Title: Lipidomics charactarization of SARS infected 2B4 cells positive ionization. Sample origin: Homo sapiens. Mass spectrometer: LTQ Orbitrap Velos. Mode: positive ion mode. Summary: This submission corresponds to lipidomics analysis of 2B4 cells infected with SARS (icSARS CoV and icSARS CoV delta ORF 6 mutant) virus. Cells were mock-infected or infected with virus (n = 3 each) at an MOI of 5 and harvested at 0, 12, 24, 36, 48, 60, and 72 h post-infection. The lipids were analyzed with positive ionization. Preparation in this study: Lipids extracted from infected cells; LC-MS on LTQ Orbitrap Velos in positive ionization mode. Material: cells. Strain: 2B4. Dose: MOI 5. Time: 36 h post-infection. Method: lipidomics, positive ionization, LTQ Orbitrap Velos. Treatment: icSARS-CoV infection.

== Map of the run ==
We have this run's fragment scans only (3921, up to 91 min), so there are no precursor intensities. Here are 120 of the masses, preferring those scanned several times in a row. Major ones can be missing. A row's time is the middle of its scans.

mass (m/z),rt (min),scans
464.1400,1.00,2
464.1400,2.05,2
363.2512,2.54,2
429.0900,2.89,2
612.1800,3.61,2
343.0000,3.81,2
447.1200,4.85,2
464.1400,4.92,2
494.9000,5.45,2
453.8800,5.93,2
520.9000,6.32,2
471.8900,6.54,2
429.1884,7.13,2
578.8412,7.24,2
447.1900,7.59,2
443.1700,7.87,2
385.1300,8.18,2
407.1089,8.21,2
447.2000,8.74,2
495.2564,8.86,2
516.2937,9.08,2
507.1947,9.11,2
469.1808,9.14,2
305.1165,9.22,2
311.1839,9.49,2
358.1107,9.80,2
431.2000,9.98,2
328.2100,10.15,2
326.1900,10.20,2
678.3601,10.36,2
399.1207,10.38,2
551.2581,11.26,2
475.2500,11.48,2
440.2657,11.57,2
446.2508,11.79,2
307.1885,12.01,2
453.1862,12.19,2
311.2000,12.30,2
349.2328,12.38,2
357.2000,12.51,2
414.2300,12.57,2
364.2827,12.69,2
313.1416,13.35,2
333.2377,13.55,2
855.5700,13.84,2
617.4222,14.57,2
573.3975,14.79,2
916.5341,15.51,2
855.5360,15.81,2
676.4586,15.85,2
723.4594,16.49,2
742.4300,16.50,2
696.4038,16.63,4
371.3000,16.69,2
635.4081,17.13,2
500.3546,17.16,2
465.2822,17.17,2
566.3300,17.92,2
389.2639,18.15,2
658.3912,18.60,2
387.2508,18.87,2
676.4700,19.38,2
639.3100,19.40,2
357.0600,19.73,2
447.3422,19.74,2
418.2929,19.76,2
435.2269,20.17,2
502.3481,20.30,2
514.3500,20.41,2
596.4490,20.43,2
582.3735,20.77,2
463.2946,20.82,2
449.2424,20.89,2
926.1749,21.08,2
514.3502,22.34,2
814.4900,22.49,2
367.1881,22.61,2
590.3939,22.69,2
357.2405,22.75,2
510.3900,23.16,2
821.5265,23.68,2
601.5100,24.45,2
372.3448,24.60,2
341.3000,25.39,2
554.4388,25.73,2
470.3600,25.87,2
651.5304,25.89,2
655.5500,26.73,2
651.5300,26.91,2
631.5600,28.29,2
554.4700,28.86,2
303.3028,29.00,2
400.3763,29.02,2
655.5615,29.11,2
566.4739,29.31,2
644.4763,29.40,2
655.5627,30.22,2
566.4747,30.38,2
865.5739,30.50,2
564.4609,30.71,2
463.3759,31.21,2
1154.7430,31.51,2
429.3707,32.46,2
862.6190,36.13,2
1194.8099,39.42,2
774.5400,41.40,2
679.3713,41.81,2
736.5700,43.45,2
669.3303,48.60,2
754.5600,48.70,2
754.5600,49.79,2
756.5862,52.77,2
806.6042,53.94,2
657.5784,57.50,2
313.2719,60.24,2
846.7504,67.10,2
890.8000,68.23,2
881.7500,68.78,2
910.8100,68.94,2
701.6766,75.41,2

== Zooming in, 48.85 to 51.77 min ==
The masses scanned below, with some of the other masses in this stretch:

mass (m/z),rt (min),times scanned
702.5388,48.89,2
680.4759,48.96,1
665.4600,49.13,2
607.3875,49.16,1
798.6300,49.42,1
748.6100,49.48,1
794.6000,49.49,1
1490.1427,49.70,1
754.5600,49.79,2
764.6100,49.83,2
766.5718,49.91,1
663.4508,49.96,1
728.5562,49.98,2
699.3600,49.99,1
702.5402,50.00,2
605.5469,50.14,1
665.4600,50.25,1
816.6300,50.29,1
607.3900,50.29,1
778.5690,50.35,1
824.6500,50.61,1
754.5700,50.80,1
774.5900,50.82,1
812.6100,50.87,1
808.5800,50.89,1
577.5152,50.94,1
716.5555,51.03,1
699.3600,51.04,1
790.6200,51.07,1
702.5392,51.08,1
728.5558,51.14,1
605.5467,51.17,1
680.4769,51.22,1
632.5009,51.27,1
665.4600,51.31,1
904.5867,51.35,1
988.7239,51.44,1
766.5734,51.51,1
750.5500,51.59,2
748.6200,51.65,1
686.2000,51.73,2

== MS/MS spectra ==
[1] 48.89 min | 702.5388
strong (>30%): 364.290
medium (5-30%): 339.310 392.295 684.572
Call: Tentative composition C39H77NO7P+. This scan alone may not settle the call.

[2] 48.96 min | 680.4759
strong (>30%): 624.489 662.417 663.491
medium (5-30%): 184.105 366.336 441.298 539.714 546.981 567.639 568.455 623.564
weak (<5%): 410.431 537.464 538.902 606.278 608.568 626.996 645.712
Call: Tentative composition C42H67NO4P+. Another ion of the same compound would help confirm this. Some main peaks are unassigned, so the spectrum may be mixed.

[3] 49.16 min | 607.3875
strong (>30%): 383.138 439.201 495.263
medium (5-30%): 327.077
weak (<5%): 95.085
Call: Likely formula C38H55O4P ([M+H]+, ion C38H56O4P+). Estimated probability 0.86.
Candidates for C38H55O4P [M+H]+, with the chance of each:
  CC(C)(C)c1ccc(OP(=O)(Oc2ccc(C(C)(C)C)cc2C(C)(C)C)Oc2ccc(C(C)(C)C)cc2C(C)(C)C)cc1 (in silico), p=16%
  (2-tert-butylphenyl) bis(2,4-ditert-butylphenyl) phosphate, CC(C)(C)c1ccc(OP(=O)(Oc2ccccc2C(C)(C)C)Oc2ccc(C(C)(C)C)cc2C(C)(C)C)c(C(C)(C)C)c1, p=4%
  other, p=80%
Peaks:
  495.263 C30H40O4P+
  439.201 C26H32O4P+
  383.138 C22H24O4P+
  327.077 C18H16O4P+
  95.085 C7H11+

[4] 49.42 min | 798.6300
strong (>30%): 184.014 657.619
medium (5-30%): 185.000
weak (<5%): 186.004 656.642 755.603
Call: Tentative composition C46H89NO7P+. This scan alone may not settle the call. Estimated probability 0.79.

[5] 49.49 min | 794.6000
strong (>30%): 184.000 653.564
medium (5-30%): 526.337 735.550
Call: Tentative composition C46H85NO7P+. Estimated probability 0.79. Class: Glycerophospholipids. This scan alone may not settle the call.
Peaks:
  184.000 C3H7NO6P+

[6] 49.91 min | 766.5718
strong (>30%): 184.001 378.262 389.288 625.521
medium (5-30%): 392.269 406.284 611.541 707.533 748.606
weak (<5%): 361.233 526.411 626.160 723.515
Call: Tentative composition C44H81NO7P+. This scan alone may not settle the call. Estimated probability 0.73.
Peaks:
  707.533 C42H76O6P+
  378.262 C22H36NO4+

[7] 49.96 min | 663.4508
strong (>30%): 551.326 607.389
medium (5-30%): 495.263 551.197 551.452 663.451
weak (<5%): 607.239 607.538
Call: Likely Tris(2,4-di-tert-butylphenyl)phosphate, CC(C)(C)c1ccc(OP(=O)(Oc2ccc(C(C)(C)C)cc2C(C)(C)C)Oc2ccc(C(C)(C)C)cc2C(C)(C)C)c(C(C)(C)C)c1 or a close isomer (C42H63O4P, [M+H]+). Estimated probability 0.76.
Candidates for C42H63O4P [M+H]+, with the chance of each:
  Tris(2,4-di-tert-butylphenyl)phosphate, CC(C)(C)c1ccc(OP(=O)(Oc2ccc(C(C)(C)C)cc2C(C)(C)C)Oc2ccc(C(C)(C)C)cc2C(C)(C)C)c(C(C)(C)C)c1, p=50%
  other, p=50%
Peaks:
  663.451 C42H64O4P+ (precursor)
  607.389 C38H56O4P+
  551.326 C34H48O4P+
  495.263 C30H40O4P+

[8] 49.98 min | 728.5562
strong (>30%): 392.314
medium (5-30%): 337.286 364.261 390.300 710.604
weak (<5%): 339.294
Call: Likely formula C41H78NO7P ([M+H]+, ion C41H79NO7P+). Estimated probability 0.90.
Peaks:
  392.314 C24H42NO3+

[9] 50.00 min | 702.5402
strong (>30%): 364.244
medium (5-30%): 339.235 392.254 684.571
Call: Tentative composition C39H77NO7P+. This scan alone may not settle the call.

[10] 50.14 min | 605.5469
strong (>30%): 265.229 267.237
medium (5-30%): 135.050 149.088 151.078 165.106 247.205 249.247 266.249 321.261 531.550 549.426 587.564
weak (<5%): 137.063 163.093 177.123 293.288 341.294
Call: Tentative composition C39H73O4+. This scan alone may not settle the call.

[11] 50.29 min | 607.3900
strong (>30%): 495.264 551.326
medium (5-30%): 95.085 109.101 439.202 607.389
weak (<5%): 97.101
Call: Likely formula C38H55O4P ([M+H]+, ion C38H56O4P+). This scan alone may not settle the call. Estimated probability 0.77.
Candidates for C38H55O4P [M+H]+, with the chance of each:
  CC(C)(C)c1ccc(OP(=O)(Oc2ccc(C(C)(C)C)cc2C(C)(C)C)Oc2ccc(C(C)(C)C)cc2C(C)(C)C)cc1 (in silico), p=11%
  (2-tert-butylphenyl) bis(2,4-ditert-butylphenyl) phosphate, CC(C)(C)c1ccc(OP(=O)(Oc2ccccc2C(C)(C)C)Oc2ccc(C(C)(C)C)cc2C(C)(C)C)c(C(C)(C)C)c1, p=3%
  other, p=86%
Peaks:
  607.389 C38H56O4P+ (precursor)
  551.326 C34H48O4P+
  495.264 C30H40O4P+
  439.202 C26H32O4P+
  109.101 C8H13+
  97.101 C7H13+
  95.085 C7H11+

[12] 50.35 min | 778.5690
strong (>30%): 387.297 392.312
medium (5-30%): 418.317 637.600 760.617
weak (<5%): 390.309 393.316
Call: Tentative composition C45H81NO7P+.

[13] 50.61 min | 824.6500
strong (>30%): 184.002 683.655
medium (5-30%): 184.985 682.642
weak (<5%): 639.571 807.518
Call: Tentative composition C48H91NO7P+. This scan alone may not settle the call. Estimated probability 0.80.
Peaks:
  184.985 C3H6O7P+

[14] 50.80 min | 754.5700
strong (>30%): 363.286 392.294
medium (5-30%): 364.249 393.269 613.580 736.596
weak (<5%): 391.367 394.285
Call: Ion formula C43H81NO7P+; adduct and structure open. This scan alone may not settle the call. Estimated probability 0.98.
Peaks:
  392.294 C27H38NO+

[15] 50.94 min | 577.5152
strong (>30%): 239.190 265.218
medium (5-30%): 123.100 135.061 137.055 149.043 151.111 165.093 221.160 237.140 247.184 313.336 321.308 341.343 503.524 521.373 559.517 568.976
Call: Tentative composition C37H69O4+. This scan alone may not settle the call.

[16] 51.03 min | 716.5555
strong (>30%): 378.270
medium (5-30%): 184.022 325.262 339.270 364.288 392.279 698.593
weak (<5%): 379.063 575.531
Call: Ion formula C40H79NO7P+; adduct and structure open. This scan alone may not settle the call.

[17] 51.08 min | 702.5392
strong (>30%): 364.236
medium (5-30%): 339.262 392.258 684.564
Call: Tentative composition C39H77NO7P+. This scan alone may not settle the call. Estimated probability 0.79.

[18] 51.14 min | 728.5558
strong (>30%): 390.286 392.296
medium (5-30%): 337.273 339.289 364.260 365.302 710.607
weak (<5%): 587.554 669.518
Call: Ion formula C41H79NO7P+; adduct and structure open. Estimated probability 0.99. Class: Glycerophospholipids.
Peaks:
  365.302 C23H41O3+
  339.289 C21H39O3+
  337.273 C21H37O3+

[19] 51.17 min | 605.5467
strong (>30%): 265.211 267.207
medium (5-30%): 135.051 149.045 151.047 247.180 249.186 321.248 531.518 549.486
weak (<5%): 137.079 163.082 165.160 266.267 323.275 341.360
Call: Ion formula C39H73O4+; adduct and structure open. This scan alone may not settle the call.

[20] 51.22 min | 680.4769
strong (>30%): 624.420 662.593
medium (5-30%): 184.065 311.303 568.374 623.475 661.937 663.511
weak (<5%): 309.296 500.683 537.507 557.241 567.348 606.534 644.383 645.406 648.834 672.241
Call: Tentative composition C42H67NO4P+. Another ion of the same compound would help confirm this.

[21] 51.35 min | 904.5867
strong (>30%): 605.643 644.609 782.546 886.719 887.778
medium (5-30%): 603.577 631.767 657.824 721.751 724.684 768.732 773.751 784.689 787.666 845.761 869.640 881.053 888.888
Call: Tentative composition C47H87NO13P+. Some main peaks are unassigned, so the spectrum may be mixed.

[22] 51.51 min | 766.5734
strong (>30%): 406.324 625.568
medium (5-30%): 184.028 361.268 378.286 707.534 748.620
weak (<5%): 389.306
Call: Tentative composition C44H81NO7P+. This scan alone may not settle the call.

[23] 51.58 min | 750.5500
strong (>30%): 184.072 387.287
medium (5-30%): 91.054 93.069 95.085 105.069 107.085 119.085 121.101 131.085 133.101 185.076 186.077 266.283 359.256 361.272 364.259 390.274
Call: Low-mass fragments fit 133.101 C10H13+, 131.085 C10H11+, 121.101 C9H13+, 119.085 C9H11+, 107.085 C8H11+, 105.069 C8H9+, 95.085 C7H11+, 93.069 C7H9+, 91.054 C7H7+. Formula: undetermined. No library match.

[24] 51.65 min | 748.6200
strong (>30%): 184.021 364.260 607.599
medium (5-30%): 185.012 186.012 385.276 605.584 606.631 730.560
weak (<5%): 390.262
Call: Tentatively the lipid PE O-37:0 (C42H86NO7P, [M+H]+). This scan alone may not settle the call. Estimated probability 0.61.
Peaks:
  607.599 C40H79O3+
  605.584 C40H77O3+
  364.260 C18H39NO4P+

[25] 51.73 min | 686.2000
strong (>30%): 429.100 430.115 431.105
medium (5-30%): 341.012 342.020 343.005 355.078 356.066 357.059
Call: Reads as siloxane background ion. This scan alone may not settle the call. Estimated probability 0.93.

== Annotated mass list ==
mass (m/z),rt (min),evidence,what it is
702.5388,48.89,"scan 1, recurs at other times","tentatively C39H77NO7P+ (perhaps background, or a peak's tail)"
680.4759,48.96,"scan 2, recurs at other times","tentatively C42H67NO4P+ (the spectrum may be mixed) (perhaps background, or a peak's tail)"
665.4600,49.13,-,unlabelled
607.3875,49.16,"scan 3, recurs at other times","probably C38H55O4P [M+H]+ (perhaps background, or a peak's tail)"
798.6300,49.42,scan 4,tentatively C46H89NO7P+
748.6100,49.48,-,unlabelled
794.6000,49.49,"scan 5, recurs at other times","tentatively C46H85NO7P+ (perhaps background, or a peak's tail)"
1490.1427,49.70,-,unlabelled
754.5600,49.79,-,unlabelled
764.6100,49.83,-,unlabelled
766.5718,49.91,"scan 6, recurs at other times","tentatively C44H81NO7P+ (perhaps background, or a peak's tail)"
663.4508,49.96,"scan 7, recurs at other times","likely Tris(2,4-di-tert-butylphenyl)phosphate or an isomer, C42H63O4P [M+H]+, usually a lab contaminant (perhaps background, or a peak's tail)"
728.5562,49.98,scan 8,probably C41H78NO7P [M+H]+
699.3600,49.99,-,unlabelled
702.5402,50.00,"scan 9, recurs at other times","tentatively C39H77NO7P+ (perhaps background, or a peak's tail)"
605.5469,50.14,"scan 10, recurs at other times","tentatively C39H73O4+ (perhaps background, or a peak's tail)"
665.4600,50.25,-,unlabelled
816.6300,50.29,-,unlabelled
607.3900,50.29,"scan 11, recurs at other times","probably C38H55O4P [M+H]+ (perhaps background, or a peak's tail)"
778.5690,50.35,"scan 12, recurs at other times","tentatively C45H81NO7P+ (perhaps background, or a peak's tail)"
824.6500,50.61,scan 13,tentatively C48H91NO7P+
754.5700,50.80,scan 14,probably C43H81NO7P+
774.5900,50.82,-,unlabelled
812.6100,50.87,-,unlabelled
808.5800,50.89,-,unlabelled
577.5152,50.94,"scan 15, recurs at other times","tentatively C37H69O4+ (perhaps background, or a peak's tail)"
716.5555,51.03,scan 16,probably C40H79NO7P+
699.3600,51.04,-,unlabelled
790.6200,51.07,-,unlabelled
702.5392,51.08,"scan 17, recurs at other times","tentatively C39H77NO7P+ (perhaps background, or a peak's tail)"
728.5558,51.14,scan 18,C41H79NO7P+
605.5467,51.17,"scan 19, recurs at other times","probably C39H73O4+ (perhaps background, or a peak's tail)"
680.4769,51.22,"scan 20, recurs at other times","tentatively C42H67NO4P+ (perhaps background, or a peak's tail)"
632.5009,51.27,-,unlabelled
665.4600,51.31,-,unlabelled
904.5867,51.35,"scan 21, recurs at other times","tentatively C47H87NO13P+ (the spectrum may be mixed) (perhaps background, or a peak's tail)"
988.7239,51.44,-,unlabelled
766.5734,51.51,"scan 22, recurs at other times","tentatively C44H81NO7P+ (perhaps background, or a peak's tail)"
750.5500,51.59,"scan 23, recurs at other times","unlabelled (perhaps background, or a peak's tail)"
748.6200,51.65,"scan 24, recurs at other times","tentatively PE O-37:0, C42H86NO7P [M+H]+ (perhaps background, or a peak's tail)"
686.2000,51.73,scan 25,probably a siloxane background ion